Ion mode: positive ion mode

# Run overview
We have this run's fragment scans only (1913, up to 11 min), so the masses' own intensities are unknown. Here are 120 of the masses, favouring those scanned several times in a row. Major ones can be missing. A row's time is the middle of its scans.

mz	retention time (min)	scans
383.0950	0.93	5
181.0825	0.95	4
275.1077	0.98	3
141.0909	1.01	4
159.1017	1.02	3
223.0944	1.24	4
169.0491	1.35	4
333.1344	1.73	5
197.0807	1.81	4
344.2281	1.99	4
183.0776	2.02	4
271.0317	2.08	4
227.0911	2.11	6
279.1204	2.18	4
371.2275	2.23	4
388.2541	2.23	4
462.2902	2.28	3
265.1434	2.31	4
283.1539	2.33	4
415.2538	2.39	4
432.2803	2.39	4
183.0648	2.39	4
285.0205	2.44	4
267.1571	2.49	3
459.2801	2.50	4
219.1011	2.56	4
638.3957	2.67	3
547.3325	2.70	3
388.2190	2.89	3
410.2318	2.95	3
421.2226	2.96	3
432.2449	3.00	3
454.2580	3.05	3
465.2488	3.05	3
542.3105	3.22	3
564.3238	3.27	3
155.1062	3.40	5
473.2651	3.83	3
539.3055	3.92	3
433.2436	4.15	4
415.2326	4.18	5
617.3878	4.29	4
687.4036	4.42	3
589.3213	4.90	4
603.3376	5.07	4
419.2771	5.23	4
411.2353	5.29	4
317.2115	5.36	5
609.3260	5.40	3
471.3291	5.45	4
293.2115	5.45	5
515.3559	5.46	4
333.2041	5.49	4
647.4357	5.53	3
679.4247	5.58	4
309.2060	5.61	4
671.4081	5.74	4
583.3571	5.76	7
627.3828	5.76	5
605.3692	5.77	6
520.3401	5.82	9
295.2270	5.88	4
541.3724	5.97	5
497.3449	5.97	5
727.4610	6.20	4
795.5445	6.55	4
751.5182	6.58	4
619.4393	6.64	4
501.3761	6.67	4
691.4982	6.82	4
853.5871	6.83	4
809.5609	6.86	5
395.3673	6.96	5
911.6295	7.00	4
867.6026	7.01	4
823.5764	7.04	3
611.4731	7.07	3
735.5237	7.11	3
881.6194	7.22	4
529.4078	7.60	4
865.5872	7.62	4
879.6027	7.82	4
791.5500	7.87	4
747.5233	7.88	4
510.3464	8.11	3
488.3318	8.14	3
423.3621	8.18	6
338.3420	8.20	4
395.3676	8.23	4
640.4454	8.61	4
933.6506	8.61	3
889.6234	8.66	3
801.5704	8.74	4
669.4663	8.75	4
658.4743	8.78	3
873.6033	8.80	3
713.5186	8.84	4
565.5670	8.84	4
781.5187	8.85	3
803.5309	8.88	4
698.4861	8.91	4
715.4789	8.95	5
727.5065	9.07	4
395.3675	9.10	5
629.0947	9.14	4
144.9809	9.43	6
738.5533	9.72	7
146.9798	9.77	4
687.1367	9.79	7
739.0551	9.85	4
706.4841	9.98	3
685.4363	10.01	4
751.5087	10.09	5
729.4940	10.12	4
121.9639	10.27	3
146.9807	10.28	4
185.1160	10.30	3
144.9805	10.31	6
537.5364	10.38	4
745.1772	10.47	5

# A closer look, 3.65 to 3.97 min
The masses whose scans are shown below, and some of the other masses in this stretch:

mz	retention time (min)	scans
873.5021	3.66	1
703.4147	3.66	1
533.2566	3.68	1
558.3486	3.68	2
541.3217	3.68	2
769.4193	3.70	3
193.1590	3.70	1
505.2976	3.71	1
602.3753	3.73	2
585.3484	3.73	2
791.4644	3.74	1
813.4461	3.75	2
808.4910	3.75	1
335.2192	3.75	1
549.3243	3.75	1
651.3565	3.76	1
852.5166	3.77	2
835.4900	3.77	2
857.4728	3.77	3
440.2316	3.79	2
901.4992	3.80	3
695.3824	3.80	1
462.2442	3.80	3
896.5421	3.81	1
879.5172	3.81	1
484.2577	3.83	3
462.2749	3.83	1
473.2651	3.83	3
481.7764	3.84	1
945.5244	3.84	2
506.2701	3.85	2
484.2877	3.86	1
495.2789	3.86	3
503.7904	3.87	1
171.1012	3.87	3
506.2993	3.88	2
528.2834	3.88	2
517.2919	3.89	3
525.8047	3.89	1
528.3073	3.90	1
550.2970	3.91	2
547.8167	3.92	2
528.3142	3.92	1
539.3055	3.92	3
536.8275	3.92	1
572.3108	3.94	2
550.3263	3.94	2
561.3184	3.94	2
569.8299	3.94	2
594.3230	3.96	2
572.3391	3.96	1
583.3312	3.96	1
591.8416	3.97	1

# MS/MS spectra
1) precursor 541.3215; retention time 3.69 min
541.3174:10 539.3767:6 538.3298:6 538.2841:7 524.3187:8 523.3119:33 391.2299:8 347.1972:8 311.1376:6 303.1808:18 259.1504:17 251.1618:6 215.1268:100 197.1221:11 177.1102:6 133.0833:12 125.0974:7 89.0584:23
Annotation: Best ion formula, uncertain: C25H49O12+. This scan alone may not settle the call. Estimated probability 0.69.
Ranked candidates for C25H48O12 [M+H]+:
- O=C(O)CCCCCCCC(=O)OCCOCCOCCOCCOCCOCCOCCOCCO (in silico) (0.11)
- not listed (0.89)
Peak formulas, by exact mass:
- 541.3174 = C25H49O12+ (precursor)
- 391.2299 = C19H35O8+
- 215.1268 = C11H19O4+
- 89.0584 = C4H9O2+

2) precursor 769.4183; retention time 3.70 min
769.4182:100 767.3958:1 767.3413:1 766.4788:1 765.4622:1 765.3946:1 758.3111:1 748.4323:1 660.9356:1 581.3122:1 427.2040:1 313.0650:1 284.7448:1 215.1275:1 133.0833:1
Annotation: Best ion formula, uncertain: C34H66NaO17+. Another ion of the same compound would help confirm this.

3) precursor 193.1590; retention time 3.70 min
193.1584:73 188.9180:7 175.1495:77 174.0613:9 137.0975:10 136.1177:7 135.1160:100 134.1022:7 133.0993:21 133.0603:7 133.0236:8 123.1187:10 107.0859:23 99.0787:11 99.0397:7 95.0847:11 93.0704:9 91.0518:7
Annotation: Likely formula C13H20O ([M+H]+, ion C13H21O+). This scan alone may not settle the call. Estimated probability 0.74.
Ranked candidates for C13H20O [M+H]+:
- 1-(3-methyl-6-prop-1-en-2-ylcyclohex-2-en-1-yl)propan-2-one, C=C(C)C1CCC(C)=CC1CC(C)=O (0.08)
- CC(=O)CCC1=C(C)C=CCC1(C)C (0.07)
- not listed (0.85)
Peak formulas, by exact mass:
- 193.1584 = C13H21O+ (precursor)
- 135.1160 = C10H15+
- 107.0859 = C8H11+
- 95.0847 = C7H11+
- 93.0704 = C7H9+

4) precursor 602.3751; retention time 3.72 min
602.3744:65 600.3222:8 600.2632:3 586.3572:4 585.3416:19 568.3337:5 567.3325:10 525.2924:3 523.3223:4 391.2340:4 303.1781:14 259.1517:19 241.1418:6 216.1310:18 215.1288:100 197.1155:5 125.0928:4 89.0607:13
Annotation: Best ion formula, uncertain: C27H56NO13+. This scan alone may not settle the call. Estimated probability 0.73.
Peak formulas, by exact mass:
- 602.3744 = C27H56NO13+ (precursor)
- 303.1781 = C15H27O6+
- 241.1418 = C13H21O4+
- 215.1288 = C14H17NO+•

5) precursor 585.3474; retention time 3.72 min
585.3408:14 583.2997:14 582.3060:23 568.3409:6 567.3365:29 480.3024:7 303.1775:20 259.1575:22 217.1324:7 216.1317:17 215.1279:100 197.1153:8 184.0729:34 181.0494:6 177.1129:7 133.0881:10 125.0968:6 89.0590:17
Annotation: Neutral losses: H2O to 567.3365. By mass alone: 89.0590 C4H9O2+.

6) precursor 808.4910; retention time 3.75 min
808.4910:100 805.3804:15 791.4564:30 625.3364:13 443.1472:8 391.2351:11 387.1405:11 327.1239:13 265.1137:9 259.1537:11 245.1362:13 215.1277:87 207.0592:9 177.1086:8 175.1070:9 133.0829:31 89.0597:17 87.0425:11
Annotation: By mass alone: 89.0597 C4H9O2+.

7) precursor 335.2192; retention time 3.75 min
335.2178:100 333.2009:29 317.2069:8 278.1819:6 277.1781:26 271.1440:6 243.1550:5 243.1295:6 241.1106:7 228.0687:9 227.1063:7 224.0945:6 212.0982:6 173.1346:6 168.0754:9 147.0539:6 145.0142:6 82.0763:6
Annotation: Best ion formula, uncertain: C18H32NaO4+.

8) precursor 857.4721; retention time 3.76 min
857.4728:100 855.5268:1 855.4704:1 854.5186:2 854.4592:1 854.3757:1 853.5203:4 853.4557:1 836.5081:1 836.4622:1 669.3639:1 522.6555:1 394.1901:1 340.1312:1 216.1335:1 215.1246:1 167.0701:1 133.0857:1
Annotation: By mass alone: 167.0701 C9H11O3+, 133.0857 C6H13O3+.

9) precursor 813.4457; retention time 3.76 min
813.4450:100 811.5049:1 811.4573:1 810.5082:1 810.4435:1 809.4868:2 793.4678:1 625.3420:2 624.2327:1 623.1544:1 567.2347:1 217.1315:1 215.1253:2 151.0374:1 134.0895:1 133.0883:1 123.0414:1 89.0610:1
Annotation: Not annotated.

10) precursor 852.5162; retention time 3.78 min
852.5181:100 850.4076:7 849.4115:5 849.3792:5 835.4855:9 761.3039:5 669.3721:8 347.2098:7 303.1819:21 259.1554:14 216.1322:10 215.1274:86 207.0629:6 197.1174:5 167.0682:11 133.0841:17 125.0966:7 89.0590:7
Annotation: Neutral losses: NH3 to 835.4855. By mass alone: 89.0590 C4H9O2+.

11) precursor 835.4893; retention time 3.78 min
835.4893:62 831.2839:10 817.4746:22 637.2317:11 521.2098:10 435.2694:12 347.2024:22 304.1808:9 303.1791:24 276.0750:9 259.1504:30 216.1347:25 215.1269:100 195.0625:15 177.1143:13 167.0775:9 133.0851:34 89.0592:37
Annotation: Neutral losses: H2O to 817.4746. By mass alone: 89.0592 C4H9O2+.

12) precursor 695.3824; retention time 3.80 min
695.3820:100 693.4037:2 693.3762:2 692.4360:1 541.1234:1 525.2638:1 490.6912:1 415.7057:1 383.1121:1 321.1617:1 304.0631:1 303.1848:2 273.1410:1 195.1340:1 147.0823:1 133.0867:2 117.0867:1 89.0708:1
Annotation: Ion formula C31H60NaO15+; adduct and structure open. Another ion of the same compound would help confirm this.

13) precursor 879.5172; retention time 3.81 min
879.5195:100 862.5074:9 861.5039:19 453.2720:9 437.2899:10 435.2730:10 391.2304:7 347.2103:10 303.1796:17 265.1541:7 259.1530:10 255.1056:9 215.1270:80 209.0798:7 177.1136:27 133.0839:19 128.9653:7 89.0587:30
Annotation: Neutral losses: H2O to 861.5039. By mass alone: 89.0587 C4H9O2+.

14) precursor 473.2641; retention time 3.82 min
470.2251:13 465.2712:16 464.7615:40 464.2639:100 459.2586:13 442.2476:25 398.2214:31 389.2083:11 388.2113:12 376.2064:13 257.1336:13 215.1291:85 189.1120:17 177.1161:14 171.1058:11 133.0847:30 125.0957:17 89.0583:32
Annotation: By mass alone: 125.0957 C8H13O+.

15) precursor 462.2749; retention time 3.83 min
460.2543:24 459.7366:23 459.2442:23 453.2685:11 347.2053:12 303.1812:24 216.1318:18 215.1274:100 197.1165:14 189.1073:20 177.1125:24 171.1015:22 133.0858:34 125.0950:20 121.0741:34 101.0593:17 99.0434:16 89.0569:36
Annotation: By mass alone: 171.1015 C9H15O3+, 133.0858 C6H13O3+, 101.0593 C5H9O2+.

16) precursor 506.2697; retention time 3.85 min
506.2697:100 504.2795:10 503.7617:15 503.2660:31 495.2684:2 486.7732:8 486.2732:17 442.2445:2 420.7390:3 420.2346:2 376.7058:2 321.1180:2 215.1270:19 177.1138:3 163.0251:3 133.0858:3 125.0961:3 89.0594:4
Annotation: By mass alone: 133.0858 C6H13O3+, 125.0961 C8H13O+, 89.0594 C4H9O2+.

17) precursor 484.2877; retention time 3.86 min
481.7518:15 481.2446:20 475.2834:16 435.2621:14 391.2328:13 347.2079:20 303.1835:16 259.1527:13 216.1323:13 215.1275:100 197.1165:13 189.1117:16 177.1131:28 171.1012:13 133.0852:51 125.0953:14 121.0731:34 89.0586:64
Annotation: Best ion formula, uncertain: C25H42NO8+. This scan alone may not settle the call. Estimated probability 0.68.
Peak formulas, by exact mass:
- 391.2328 = C19H35O8+
- 347.2079 = C20H29NO4+•
- 259.1527 = C13H23O5+
- 215.1275 = C11H19O4+
- 197.1165 = C11H17O3+
- 189.1117 = C9H17O4+
- 171.1012 = C9H15O3+
- 133.0852 = C6H13O3+
- 125.0953 = C8H13O+
- 89.0586 = C4H9O2+

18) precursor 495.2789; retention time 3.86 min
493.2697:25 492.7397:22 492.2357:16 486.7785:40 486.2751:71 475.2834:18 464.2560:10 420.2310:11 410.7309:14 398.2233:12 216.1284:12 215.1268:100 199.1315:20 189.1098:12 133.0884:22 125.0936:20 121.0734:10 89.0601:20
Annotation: Best ion formula, uncertain: C23H43O11+. This scan alone may not settle the call. Much of the strong signal is not assigned to this ion.

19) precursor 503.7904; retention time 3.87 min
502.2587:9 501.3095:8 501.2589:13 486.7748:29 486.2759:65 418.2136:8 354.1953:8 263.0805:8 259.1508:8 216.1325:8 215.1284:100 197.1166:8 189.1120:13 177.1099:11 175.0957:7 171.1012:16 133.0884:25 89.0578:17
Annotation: By mass alone: 171.1012 C9H15O3+.

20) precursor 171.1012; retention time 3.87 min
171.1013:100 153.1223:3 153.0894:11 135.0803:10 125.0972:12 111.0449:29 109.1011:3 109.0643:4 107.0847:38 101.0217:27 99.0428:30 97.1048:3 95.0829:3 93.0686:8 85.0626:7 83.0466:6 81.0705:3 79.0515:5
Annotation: Ion formula C9H15O3+; adduct and structure open. This scan alone may not settle the call.

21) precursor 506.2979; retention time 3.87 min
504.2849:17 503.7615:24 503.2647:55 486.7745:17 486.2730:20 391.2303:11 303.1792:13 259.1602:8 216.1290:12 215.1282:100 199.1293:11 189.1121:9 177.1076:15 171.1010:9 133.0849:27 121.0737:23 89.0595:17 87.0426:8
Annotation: By mass alone: 171.1010 C9H15O3+, 89.0595 C4H9O2+.

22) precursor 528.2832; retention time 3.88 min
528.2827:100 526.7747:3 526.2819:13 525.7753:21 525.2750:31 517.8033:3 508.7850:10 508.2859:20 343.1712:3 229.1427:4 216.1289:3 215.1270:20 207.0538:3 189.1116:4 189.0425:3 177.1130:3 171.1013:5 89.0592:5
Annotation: By mass alone: 171.1013 C9H15O3+, 89.0592 C4H9O2+.

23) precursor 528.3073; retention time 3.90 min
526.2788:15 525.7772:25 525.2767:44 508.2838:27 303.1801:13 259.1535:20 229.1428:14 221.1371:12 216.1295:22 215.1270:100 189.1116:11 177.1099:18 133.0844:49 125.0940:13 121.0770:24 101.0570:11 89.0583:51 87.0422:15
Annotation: Unknown.

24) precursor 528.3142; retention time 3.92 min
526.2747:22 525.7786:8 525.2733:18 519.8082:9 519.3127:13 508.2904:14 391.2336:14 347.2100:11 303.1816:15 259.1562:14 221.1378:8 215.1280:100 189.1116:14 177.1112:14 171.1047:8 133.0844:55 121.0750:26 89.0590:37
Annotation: By mass alone: 121.0750 C7H9N2+, 89.0590 C4H9O2+.

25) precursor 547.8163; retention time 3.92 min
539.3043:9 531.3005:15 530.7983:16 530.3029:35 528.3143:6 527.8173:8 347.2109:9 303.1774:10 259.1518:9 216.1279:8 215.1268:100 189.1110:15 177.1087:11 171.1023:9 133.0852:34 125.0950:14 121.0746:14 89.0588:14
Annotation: By mass alone: 133.0852 C6H13O3+, 89.0588 C4H9O2+.

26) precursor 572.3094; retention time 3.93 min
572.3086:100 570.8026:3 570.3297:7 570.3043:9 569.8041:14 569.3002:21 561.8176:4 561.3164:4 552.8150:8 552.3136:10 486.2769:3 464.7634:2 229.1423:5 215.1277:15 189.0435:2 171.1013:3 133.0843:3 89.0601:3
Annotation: By mass alone: 171.1013 C9H15O3+, 89.0601 C4H9O2+.

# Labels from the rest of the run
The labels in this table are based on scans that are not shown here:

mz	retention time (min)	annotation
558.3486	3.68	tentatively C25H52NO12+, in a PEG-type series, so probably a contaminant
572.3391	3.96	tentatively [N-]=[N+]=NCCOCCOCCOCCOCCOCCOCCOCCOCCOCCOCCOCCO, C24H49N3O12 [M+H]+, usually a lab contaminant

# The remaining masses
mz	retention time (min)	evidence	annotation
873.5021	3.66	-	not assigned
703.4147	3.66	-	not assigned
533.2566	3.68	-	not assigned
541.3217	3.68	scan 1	tentatively C25H49O12+, in a PEG-type series, so probably a contaminant
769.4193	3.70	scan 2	tentatively C34H66NaO17+, in a PEG-type series, so probably a contaminant
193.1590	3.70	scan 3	probably C13H20O [M+H]+
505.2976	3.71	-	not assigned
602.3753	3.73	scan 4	tentatively C27H56NO13+, in a PEG-type series, so probably a contaminant
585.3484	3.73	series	likely a PEG-type polymer or detergent, one of a series 44.026 Da apart in neutral mass
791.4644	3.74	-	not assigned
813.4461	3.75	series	likely a PEG-type polymer or detergent, one of a series 44.026 Da apart in neutral mass
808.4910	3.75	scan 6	not assigned
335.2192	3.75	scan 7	tentatively C18H32NaO4+
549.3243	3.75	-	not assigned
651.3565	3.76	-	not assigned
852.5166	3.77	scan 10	not assigned
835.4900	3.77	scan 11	not assigned
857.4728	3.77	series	likely a PEG-type polymer or detergent, one of a series 44.026 Da apart in neutral mass
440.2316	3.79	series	likely a PEG-type polymer or detergent, one of a series 44.026 Da apart in neutral mass
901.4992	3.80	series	likely a PEG-type polymer or detergent, one of a series 44.026 Da apart in neutral mass
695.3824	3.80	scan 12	probably C31H60NaO15+
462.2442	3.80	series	likely a PEG-type polymer or detergent, one of a series 44.026 Da apart in neutral mass
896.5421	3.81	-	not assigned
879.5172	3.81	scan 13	not assigned
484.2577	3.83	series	likely a PEG-type polymer or detergent, one of a series 44.026 Da apart in neutral mass
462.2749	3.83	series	likely a PEG-type polymer or detergent, one of a series 44.026 Da apart in neutral mass
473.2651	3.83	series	likely a PEG-type polymer or detergent, one of a series 44.026 Da apart in neutral mass
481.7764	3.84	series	likely a PEG-type polymer or detergent, one of a series 44.026 Da apart in neutral mass
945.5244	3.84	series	likely a PEG-type polymer or detergent, one of a series 44.026 Da apart in neutral mass
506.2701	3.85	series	likely a PEG-type polymer or detergent, one of a series 44.026 Da apart in neutral mass
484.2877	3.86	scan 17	tentatively C25H42NO8+, in a PEG-type series, so probably a contaminant
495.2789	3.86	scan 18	tentatively C23H43O11+ (the spectrum may be mixed), in a PEG-type series, so probably a contaminant
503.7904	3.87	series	likely a PEG-type polymer or detergent, one of a series 44.026 Da apart in neutral mass
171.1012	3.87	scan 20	probably C9H15O3+
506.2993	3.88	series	likely a PEG-type polymer or detergent, one of a series 44.026 Da apart in neutral mass
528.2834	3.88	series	likely a PEG-type polymer or detergent, one of a series 44.026 Da apart in neutral mass
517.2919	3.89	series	likely a PEG-type polymer or detergent, one of a series 44.026 Da apart in neutral mass
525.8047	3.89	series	likely a PEG-type polymer or detergent, one of a series 44.026 Da apart in neutral mass
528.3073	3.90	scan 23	not assigned
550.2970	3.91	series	likely a PEG-type polymer or detergent, one of a series 44.026 Da apart in neutral mass
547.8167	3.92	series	likely a PEG-type polymer or detergent, one of a series 44.026 Da apart in neutral mass
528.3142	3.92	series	likely a PEG-type polymer or detergent, one of a series 44.026 Da apart in neutral mass
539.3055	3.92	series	likely a PEG-type polymer or detergent, one of a series 44.026 Da apart in neutral mass
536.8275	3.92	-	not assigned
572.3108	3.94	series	likely a PEG-type polymer or detergent, one of a series 44.026 Da apart in neutral mass
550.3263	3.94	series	likely a PEG-type polymer or detergent, one of a series 44.026 Da apart in neutral mass
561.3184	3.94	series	likely a PEG-type polymer or detergent, one of a series 44.026 Da apart in neutral mass
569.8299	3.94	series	likely a PEG-type polymer or detergent, one of a series 44.026 Da apart in neutral mass
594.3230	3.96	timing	probably [M+Na]+ of the molecule that gives 572.3391 (C24H49N3O12), usually a lab contaminant
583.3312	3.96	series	likely a PEG-type polymer or detergent, one of a series 44.026 Da apart in neutral mass
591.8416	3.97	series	likely a PEG-type polymer or detergent, one of a series 44.026 Da apart in neutral mass

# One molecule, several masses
- At 3.96 min, 2 masses probably come from one molecule, tentatively [N-]=[N+]=NCCOCCOCCOCCOCCOCCOCCOCCOCCOCCOCCOCCO (C24H49N3O12), usually a lab contaminant: 572.3391 [M+H]+ and 594.3230 [M+Na]+.